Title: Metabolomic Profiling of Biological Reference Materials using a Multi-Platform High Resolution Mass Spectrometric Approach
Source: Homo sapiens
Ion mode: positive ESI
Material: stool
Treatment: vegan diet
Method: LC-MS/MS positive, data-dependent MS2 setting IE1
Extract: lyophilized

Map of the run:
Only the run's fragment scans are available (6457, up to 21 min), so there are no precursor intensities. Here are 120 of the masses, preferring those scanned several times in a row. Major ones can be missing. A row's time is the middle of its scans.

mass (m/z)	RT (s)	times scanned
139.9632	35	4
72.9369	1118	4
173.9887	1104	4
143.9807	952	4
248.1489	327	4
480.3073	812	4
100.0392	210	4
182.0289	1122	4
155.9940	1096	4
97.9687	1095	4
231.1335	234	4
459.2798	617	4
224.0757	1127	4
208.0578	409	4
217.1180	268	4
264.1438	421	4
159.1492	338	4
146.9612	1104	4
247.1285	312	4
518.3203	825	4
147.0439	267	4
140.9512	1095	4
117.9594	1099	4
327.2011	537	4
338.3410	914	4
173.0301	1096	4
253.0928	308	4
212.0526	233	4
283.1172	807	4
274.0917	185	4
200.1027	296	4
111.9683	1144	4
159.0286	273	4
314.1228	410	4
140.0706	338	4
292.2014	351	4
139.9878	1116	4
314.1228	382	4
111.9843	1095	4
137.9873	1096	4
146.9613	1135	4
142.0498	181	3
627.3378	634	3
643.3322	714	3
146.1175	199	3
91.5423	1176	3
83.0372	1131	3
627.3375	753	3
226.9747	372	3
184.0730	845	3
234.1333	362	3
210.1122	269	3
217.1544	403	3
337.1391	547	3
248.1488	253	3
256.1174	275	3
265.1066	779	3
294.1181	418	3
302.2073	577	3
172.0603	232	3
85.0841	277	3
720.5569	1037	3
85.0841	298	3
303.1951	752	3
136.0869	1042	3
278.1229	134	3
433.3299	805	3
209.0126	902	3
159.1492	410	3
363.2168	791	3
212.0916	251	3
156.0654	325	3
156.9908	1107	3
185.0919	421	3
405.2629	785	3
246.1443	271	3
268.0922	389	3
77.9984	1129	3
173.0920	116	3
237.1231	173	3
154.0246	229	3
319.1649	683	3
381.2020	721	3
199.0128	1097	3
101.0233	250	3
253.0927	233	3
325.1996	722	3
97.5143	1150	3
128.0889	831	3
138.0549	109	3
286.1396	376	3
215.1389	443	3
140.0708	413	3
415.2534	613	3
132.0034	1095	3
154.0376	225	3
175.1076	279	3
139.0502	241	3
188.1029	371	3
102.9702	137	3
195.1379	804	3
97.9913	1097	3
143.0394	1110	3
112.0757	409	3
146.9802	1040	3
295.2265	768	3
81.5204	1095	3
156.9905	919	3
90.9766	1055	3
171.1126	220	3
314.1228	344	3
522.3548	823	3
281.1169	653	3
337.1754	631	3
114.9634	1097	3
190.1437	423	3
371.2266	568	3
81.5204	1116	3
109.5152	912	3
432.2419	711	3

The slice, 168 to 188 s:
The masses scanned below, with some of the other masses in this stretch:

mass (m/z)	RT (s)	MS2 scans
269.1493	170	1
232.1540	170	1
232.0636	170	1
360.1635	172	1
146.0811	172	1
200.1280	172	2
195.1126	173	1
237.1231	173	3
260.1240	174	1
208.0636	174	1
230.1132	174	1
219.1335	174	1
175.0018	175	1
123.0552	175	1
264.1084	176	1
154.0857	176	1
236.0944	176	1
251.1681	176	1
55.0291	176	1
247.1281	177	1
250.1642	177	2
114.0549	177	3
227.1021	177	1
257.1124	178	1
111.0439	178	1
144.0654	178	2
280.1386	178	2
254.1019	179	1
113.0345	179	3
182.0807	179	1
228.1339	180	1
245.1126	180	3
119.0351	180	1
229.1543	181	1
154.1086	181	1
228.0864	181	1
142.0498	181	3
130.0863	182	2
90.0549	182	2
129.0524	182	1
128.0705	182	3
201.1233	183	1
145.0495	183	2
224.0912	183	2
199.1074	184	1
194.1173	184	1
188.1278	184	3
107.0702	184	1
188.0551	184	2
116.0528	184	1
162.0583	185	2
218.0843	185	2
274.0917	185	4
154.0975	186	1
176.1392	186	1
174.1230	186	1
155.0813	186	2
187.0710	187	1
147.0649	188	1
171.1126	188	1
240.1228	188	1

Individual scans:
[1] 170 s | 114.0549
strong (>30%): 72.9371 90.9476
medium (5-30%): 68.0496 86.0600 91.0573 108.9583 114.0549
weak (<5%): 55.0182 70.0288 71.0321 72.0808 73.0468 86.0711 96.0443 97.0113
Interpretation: Ion formula C5H8NO2+; adduct and structure open. This scan alone may not settle the call. Much of the strong signal is not assigned to this ion.

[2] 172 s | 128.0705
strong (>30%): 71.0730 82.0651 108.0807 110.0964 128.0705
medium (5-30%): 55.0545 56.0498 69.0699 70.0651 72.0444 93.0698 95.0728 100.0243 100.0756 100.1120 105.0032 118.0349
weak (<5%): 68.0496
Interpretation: Ion formula C6H10NO2+; adduct and structure open. This scan alone may not settle the call.

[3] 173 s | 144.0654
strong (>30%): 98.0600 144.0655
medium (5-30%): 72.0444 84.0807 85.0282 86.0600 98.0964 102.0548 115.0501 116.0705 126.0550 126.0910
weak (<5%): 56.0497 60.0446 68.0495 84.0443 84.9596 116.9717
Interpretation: Ion formula C6H10NO3+; adduct and structure open. May be an in-source fragment. (p = 1.00).
Peaks: 56.0497 C3H6N+ (C3H4O3 lost) | 68.0495 C4H6N+ (C2H4O3 lost) | 72.0444 C3H6NO+ (C3H4O2 lost) | 85.0282 C4H5O2+ (C2H5NO lost) | 86.0600 C4H8NO+ (C2H2O2 lost) | 98.0600 C5H8NO+ (CH2O2 lost) | 102.0548 C4H8NO2+ (C2H2O lost) | 116.0705 C5H10NO2+ (CO lost) | 126.0550 C6H8NO2+ (H2O lost) | 144.0655 precursor

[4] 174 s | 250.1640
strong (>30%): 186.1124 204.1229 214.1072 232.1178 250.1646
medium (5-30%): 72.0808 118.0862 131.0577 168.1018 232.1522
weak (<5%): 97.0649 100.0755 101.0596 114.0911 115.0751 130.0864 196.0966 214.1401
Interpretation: Tentative composition C11H24NO5+. Another ion of the same compound would help confirm this.

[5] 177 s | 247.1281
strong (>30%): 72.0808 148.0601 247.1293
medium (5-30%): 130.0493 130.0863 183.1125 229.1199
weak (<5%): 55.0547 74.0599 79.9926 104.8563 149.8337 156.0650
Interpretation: Likely Val-Glu, CC(C)C(N)C(=O)NC(CCC(=O)O)C(=O)O or a close isomer (C10H18N2O5, [M+H]+). (p = 0.81).
Peaks: 72.0808 C4H10N+ | 130.0493 C5H8NO3+ | 130.0863 C6H12NO2+ | 148.0601 C5H10NO4+ (C5H9NO lost) | 156.0650 C7H10NO3+ (C3H9NO2 lost) | 183.1125 C9H15N2O2+ (CH2O2 + H2O lost) | 247.1293 precursor

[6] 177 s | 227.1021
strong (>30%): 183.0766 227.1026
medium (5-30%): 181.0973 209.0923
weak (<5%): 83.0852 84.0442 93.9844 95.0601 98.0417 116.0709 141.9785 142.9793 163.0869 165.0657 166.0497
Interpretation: Ion formula C10H15N2O4+; adduct and structure open. (p = 1.00). Likely class: Carboxylic acids and derivatives.
Peaks: 83.0852 C6H11+ | 84.0442 C4H6NO+ | 95.0601 C5H7N2+ | 116.0709 C5H10NO2+ | 163.0869 C9H11N2O+ (CH2O2 + H2O lost) | 165.0657 C8H9N2O2+ (C2H6O2 lost) | 166.0497 C8H8NO3+ (C2H7NO lost) | 181.0973 C9H13N2O2+ (CH2O2 lost) | 183.0766 C8H11N2O3+ (C2H4O lost) | 209.0923 C10H13N2O3+ (H2O lost) | 227.1026 precursor

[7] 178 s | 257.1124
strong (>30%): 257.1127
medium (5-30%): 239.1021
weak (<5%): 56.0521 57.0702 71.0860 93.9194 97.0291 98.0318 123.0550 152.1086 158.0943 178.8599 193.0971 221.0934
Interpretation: Candidate ion formulas, none certain: C11H17N2O5+ 0.85. The first would be C11H16N2O5 as [M+H]+. Assuming C11H17N2O5+: fragment formulas: 239.1021 C11H15N2O4+, 193.0971 C10H13N2O2+, 123.0550 C6H7N2O+, 97.0291 C5H5O2+, 71.0860 C5H11+, 57.0702 C4H9+. Mass differences fit H2O to 239.1021, CH2O2 + H2O to 193.0971.

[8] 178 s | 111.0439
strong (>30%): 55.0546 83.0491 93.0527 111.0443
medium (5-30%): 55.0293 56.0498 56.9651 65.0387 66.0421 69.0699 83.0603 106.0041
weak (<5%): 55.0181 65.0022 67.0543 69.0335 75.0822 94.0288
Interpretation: Likely formula C6H6O2 ([M+H]+, ion C6H7O2+).

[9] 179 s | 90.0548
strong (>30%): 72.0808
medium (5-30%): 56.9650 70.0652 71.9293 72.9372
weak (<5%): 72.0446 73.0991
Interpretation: Tentative composition C3H8NO2+. Much of the strong signal is not assigned to this ion.

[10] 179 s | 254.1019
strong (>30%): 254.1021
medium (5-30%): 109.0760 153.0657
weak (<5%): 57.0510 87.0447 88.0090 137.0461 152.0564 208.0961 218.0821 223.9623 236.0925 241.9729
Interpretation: Tentative composition C12H16NO5+. This scan alone may not settle the call.

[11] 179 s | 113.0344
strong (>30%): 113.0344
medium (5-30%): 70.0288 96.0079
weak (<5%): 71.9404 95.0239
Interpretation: [M+H]+ of C4H4N2O2, probably Uracil, O=c1cc[nH]c(=O)[nH]1. (p = 0.80).
Peaks: 70.0288 C3H4NO+ (HNCO lost) | 95.0239 C4H3N2O+ (H2O lost) | 96.0079 C4H2NO2+ (NH3 lost) | 113.0344 precursor
Ranked candidates for C4H4N2O2 [M+H]+: Uracil, O=c1cc[nH]c(=O)[nH]1 (0.80) | other (0.20)

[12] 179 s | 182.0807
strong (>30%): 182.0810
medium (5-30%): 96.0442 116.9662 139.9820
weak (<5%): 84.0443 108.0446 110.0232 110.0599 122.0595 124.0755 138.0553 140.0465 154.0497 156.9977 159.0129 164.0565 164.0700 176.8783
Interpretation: Tentative composition C9H12NO3+.

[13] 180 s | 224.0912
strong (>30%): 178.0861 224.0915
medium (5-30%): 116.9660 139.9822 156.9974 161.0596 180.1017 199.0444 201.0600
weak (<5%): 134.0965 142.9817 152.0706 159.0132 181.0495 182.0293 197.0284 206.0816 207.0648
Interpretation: Likely formula C11H13NO4 ([M+H]+, ion C11H14NO4+). (p = 0.87).
Peaks: 134.0965 C9H12N+ (C2H2O4 lost) | 152.0706 C8H10NO2+ (C3H4O2 lost) | 161.0596 C10H9O2+ (CH5NO2 lost) | 178.0861 C10H12NO2+ (CH2O2 lost) | 180.1017 C10H14NO2+ (CO2 lost) | 181.0495 C9H9O4+ (C2H5N lost) | 224.0915 precursor
Ranked candidates for C11H13NO4 [M+H]+: CC1(C(=O)O)NCCc2cc(O)c(O)cc21 (0.18) | CC1NC(C(=O)O)Cc2cc(O)c(O)cc21 (0.07) | 1-ethyl-5,6-dihydroxy-2,3-dihydroindole-2-carboxylic acid, CCN1c2cc(O)c(O)cc2CC1C(=O)O (0.04) | other (0.71)

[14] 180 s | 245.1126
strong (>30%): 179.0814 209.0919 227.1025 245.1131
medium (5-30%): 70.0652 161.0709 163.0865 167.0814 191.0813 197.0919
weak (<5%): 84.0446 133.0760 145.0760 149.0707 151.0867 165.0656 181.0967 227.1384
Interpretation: Likely formula C10H16N2O5 ([M+H]+, ion C10H17N2O5+). (p = 0.98).
Peaks: 70.0652 C4H8N+ | 84.0446 C4H6NO+ | 133.0760 C8H9N2+ | 145.0760 C9H9N2+ | 149.0707 C8H9N2O+ | 151.0867 C8H11N2O+ (C2H6O4 lost) | 161.0709 C9H9N2O+ | 163.0865 C9H11N2O+ | 165.0656 C8H9N2O2+ | 167.0814 C8H11N2O2+ (C2H6O3 lost) | 179.0814 C9H11N2O2+ | 181.0967 C9H13N2O2+ (CH2O2 + H2O lost) | 191.0813 C10H11N2O2+ (3 H2O lost) | 197.0919 C9H13N2O3+ (CH4O2 lost) | 209.0919 C10H13N2O3+ (2 H2O lost) | 227.1025 C10H15N2O4+ (H2O lost) | 245.1131 precursor
Ranked candidates for C10H16N2O5 [M+H]+: OCC(O)Cc1cnc(C(O)C(O)CO)cn1 (0.06) | 1-[6-(3,3-dihydroxypropyl)pyrazin-2-yl]propane-1,2,3-triol, OCC(O)C(O)c1cncc(CCC(O)O)n1 (0.05) | other (0.89)

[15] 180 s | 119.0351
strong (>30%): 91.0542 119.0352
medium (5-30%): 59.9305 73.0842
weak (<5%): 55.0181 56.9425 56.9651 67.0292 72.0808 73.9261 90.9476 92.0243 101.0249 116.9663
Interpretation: Ion formula C5H3N4+; adduct and structure open. Another ion of the same compound would help confirm this.

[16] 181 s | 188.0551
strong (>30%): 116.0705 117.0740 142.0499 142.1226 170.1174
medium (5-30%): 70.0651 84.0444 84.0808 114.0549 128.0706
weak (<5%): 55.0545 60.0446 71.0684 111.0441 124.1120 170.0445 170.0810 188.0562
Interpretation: Ion formula C7H10NO5+; adduct and structure open. (p = 0.94).
Peaks: 70.0651 C4H8N+ | 84.0444 C4H6NO+ | 114.0549 C5H8NO2+ (C2H2O3 lost) | 116.0705 C5H10NO2+ (C2O3 lost) | 142.0499 C6H8NO3+ (CH2O2 lost) | 170.0445 C7H8NO4+ (H2O lost) | 188.0562 precursor

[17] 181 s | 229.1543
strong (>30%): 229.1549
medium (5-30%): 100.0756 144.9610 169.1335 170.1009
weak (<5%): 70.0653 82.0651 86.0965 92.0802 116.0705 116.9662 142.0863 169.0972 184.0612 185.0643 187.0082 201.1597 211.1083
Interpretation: Tentative composition C11H21N2O3+. This scan alone may not settle the call. (p = 0.89).
Peaks: 70.0653 C4H8N+ | 100.0756 C5H10NO+ | 116.0705 C5H10NO2+ | 142.0863 C7H12NO2+ (C4H9NO lost) | 169.0972 C8H13N2O2+ (C3H8O lost) | 169.1335 C9H17N2O+ (C2H4O2 lost) | 201.1597 C10H21N2O2+ (CO lost) | 229.1549 precursor
Ranked candidates: Tmap, CC(C(=O)N1CCCC1C(=O)[O-])[N+](C)(C)C as [M]+ (0.07) | C[N+](C)(C)CC(=O)N1CCCC1CC(=O)O as [M]+ (in silico) (0.05) | other (0.88)

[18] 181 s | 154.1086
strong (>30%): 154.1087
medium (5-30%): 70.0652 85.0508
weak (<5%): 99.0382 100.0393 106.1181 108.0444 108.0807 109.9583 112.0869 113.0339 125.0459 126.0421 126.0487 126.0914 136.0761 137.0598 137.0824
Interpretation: Likely formula C6H11N5 ([M+H]+, ion C6H12N5+). (p = 0.86).
Peaks: 70.0652 C4H8N+ (C2H4N4 lost) | 112.0869 C5H10N3+ (CH2N2 lost) | 137.0824 C6H9N4+ (NH3 lost) | 154.1087 precursor

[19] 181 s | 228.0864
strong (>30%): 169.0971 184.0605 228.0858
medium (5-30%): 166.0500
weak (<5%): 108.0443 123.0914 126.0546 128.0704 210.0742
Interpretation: Ion formula C10H14NO5+; adduct and structure open. Another ion of the same compound would help confirm this.

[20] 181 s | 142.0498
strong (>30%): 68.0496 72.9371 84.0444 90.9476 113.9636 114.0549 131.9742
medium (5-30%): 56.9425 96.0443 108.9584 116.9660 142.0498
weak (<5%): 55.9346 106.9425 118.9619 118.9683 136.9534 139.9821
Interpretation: Ion formula C6H8NO3+; adduct and structure open. Another ion of the same compound would help confirm this. Much of the strong signal is not assigned to this ion.

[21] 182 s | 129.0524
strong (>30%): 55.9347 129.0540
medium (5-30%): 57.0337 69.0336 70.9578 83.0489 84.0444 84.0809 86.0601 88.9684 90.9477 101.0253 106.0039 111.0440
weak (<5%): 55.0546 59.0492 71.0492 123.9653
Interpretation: Tentative composition C4H10NaO3+. Another ion of the same compound would help confirm this.

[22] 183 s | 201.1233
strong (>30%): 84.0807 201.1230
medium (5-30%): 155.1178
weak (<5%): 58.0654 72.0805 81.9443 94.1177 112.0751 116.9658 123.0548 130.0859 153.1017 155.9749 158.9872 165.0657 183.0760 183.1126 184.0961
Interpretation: Likely formula C9H16N2O3 ([M+H]+, ion C9H17N2O3+). (p = 0.75).
Peaks: 58.0654 C3H8N+ | 84.0807 C5H10N+ | 130.0859 C6H12NO2+ (C3H5NO lost) | 153.1017 C8H13N2O+ (CH4O2 lost) | 155.1178 C8H15N2O+ (CH2O2 lost) | 183.1126 C9H15N2O2+ (H2O lost) | 184.0961 C9H14NO3+ (NH3 lost) | 201.1230 precursor
Ranked candidates for C9H16N2O3 [M+H]+: 2-(piperidine-2-carbonylamino)propanoic acid, CC(NC(=O)C1CCCCN1)C(=O)O (0.10) | other (0.90)

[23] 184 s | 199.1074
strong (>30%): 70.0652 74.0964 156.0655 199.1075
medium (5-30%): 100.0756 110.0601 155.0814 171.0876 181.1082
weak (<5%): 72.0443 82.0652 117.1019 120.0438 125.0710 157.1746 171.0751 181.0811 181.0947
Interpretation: Ion formula C9H15N2O3+; adduct and structure open. (p = 0.98).
Peaks: 70.0652 C4H8N+ | 74.0964 C4H12N+ | 100.0756 C5H10NO+ (C4H5NO2 lost) | 110.0601 C6H8NO+ (C3H7NO2 lost) | 155.0814 C7H11N2O2+ (C2H4O lost) | 156.0655 C7H10NO3+ (C2H5N lost) | 199.1075 precursor

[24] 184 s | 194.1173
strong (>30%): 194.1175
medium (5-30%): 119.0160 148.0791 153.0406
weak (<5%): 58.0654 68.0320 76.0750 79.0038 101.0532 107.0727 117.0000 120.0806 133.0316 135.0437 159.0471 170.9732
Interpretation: Likely formula C11H15NO2 ([M+H]+, ion C11H16NO2+).

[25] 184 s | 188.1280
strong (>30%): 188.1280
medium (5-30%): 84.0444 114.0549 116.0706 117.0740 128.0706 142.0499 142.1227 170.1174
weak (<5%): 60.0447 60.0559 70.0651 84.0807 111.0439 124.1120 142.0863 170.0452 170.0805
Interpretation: Likely formula C9H17NO3 ([M+H]+, ion C9H18NO3+). (p = 0.96).
Peaks: 70.0651 C4H8N+ | 84.0444 C4H6NO+ | 84.0807 C5H10N+ | 111.0439 C6H7O2+ | 114.0549 C5H8NO2+ (C4H10O lost) | 116.0706 C5H10NO2+ (C4H8O lost) | 124.1120 C8H14N+ (CH2O2 + H2O lost) | 128.0706 C6H10NO2+ (C3H8O lost) | 142.1227 C8H16NO+ (CH2O2 lost) | 170.1174 C9H16NO2+ (H2O lost) | 188.1280 precursor
Ranked candidates for C9H17NO3 [M+H]+: 1-(2-hydroxybutyl)pyrrolidine-2-carboxylic acid, CCC(O)CN1CCCC1C(=O)O (0.32) | 1-(3-hydroxybutan-2-yl)pyrrolidine-2-carboxylic acid, CC(O)C(C)N1CCCC1C(=O)O (0.23) | 1-(3-hydroxybutyl)pyrrolidine-2-carboxylic acid, CC(O)CCN1CCCC1C(=O)O (0.05) | 1-(3-hydroxy-2-methylpropyl)pyrrolidine-2-carboxylic acid, CC(CO)CN1CCCC1C(=O)O (0.04) | other (0.36)

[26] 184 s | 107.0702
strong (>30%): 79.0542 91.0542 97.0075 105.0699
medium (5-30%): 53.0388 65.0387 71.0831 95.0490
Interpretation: Likely formula C4H10O3 ([M+H]+, ion C4H11O3+). Much of the strong signal is not assigned to this ion.

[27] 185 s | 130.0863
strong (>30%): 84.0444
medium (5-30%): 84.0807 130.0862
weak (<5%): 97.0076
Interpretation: Ion formula C6H12NO2+; adduct and structure open. (p = 1.00).
Peaks: 84.0444 C4H6NO+ (C2H6O lost) | 84.0807 C5H10N+ (CH2O2 lost) | 130.0862 precursor

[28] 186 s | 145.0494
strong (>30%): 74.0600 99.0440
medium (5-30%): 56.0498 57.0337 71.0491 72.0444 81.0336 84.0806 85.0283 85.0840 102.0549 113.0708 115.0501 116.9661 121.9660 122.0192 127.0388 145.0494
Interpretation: Mass differences fit H2O to 127.0388, CH2O2 to 99.0440, C2H2O3 to 71.0491. By mass alone: 127.0388 C6H7O3+, 115.0501 C4H7N2O2+, 99.0440 C5H7O2+, 85.0283 C4H5O2+, 81.0336 C5H5O+, 72.0444 C3H6NO+, 71.0491 C4H7O+, 57.0337 C3H5O+.

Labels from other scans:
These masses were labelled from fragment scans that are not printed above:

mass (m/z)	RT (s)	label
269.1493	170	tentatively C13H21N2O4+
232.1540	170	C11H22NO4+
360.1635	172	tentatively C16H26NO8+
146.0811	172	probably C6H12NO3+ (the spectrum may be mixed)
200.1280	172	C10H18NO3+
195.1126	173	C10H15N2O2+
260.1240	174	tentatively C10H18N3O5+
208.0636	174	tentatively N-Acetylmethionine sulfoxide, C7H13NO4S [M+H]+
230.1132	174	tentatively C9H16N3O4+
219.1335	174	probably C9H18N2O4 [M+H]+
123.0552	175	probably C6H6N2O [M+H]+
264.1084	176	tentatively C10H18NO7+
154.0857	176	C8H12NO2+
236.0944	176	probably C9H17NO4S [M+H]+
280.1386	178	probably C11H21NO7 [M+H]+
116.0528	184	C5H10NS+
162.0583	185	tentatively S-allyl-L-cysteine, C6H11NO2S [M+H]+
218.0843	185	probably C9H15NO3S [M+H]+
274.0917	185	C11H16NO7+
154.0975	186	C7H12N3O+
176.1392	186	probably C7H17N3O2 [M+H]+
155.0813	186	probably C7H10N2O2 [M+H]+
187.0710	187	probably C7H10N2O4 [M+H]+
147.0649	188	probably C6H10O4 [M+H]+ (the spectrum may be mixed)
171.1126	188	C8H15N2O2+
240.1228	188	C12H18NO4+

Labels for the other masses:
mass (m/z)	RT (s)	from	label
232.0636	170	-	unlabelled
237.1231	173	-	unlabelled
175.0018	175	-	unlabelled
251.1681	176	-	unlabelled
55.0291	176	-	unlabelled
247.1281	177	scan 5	likely Val-Glu or an isomer, C10H18N2O5 [M+H]+
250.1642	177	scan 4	tentatively C11H24NO5+
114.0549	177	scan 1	probably C5H8NO2+ (the spectrum may be mixed)
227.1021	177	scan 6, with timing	probably [M+H-H2O]+ of the molecule that gives 245.1126 (C10H16N2O5)
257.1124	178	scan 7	unlabelled
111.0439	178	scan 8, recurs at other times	probably C6H6O2 [M+H]+ (perhaps background, or a peak's tail)
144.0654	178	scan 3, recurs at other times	C6H10NO3+ (perhaps background, or a peak's tail)
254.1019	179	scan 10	tentatively C12H16NO5+
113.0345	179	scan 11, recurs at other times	likely Uracil, C4H4N2O2 [M+H]+ (perhaps background, or a peak's tail)
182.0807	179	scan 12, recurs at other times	tentatively C9H12NO3+ (perhaps background, or a peak's tail)
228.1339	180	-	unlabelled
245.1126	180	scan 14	probably C10H16N2O5 [M+H]+
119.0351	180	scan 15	probably C5H3N4+
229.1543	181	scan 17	tentatively C11H21N2O3+
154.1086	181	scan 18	probably C6H11N5 [M+H]+
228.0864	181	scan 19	probably C10H14NO5+
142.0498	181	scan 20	probably C6H8NO3+ (the spectrum may be mixed)
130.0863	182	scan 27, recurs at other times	C6H12NO2+ (perhaps background, or a peak's tail)
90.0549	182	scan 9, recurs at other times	tentatively C3H8NO2+ (the spectrum may be mixed) (perhaps background, or a peak's tail)
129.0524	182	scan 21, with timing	probably [M+Na]+ of the molecule that gives 107.0702 (C4H10O3)
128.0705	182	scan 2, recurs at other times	probably C6H10NO2+ (perhaps background, or a peak's tail)
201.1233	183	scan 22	probably C9H16N2O3 [M+H]+
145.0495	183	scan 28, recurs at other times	unlabelled (perhaps background, or a peak's tail)
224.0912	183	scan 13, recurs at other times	probably C11H13NO4 [M+H]+ (perhaps background, or a peak's tail)
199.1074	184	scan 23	C9H15N2O3+
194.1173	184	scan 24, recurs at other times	probably C11H15NO2 [M+H]+ (perhaps background, or a peak's tail)
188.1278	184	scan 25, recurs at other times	probably C9H17NO3 [M+H]+ (perhaps background, or a peak's tail)
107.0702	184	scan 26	probably C4H10O3 [M+H]+ (the spectrum may be mixed)
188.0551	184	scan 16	C7H10NO5+
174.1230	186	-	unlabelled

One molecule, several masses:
- At 180 s, 2 masses probably come from one molecule, C10H16N2O5: 245.1126 [M+H]+ and 227.1021 [M+H-H2O]+.
- At 184 s, 2 masses probably come from one molecule, C4H10O3: 107.0702 [M+H]+ and 129.0524 [M+Na]+.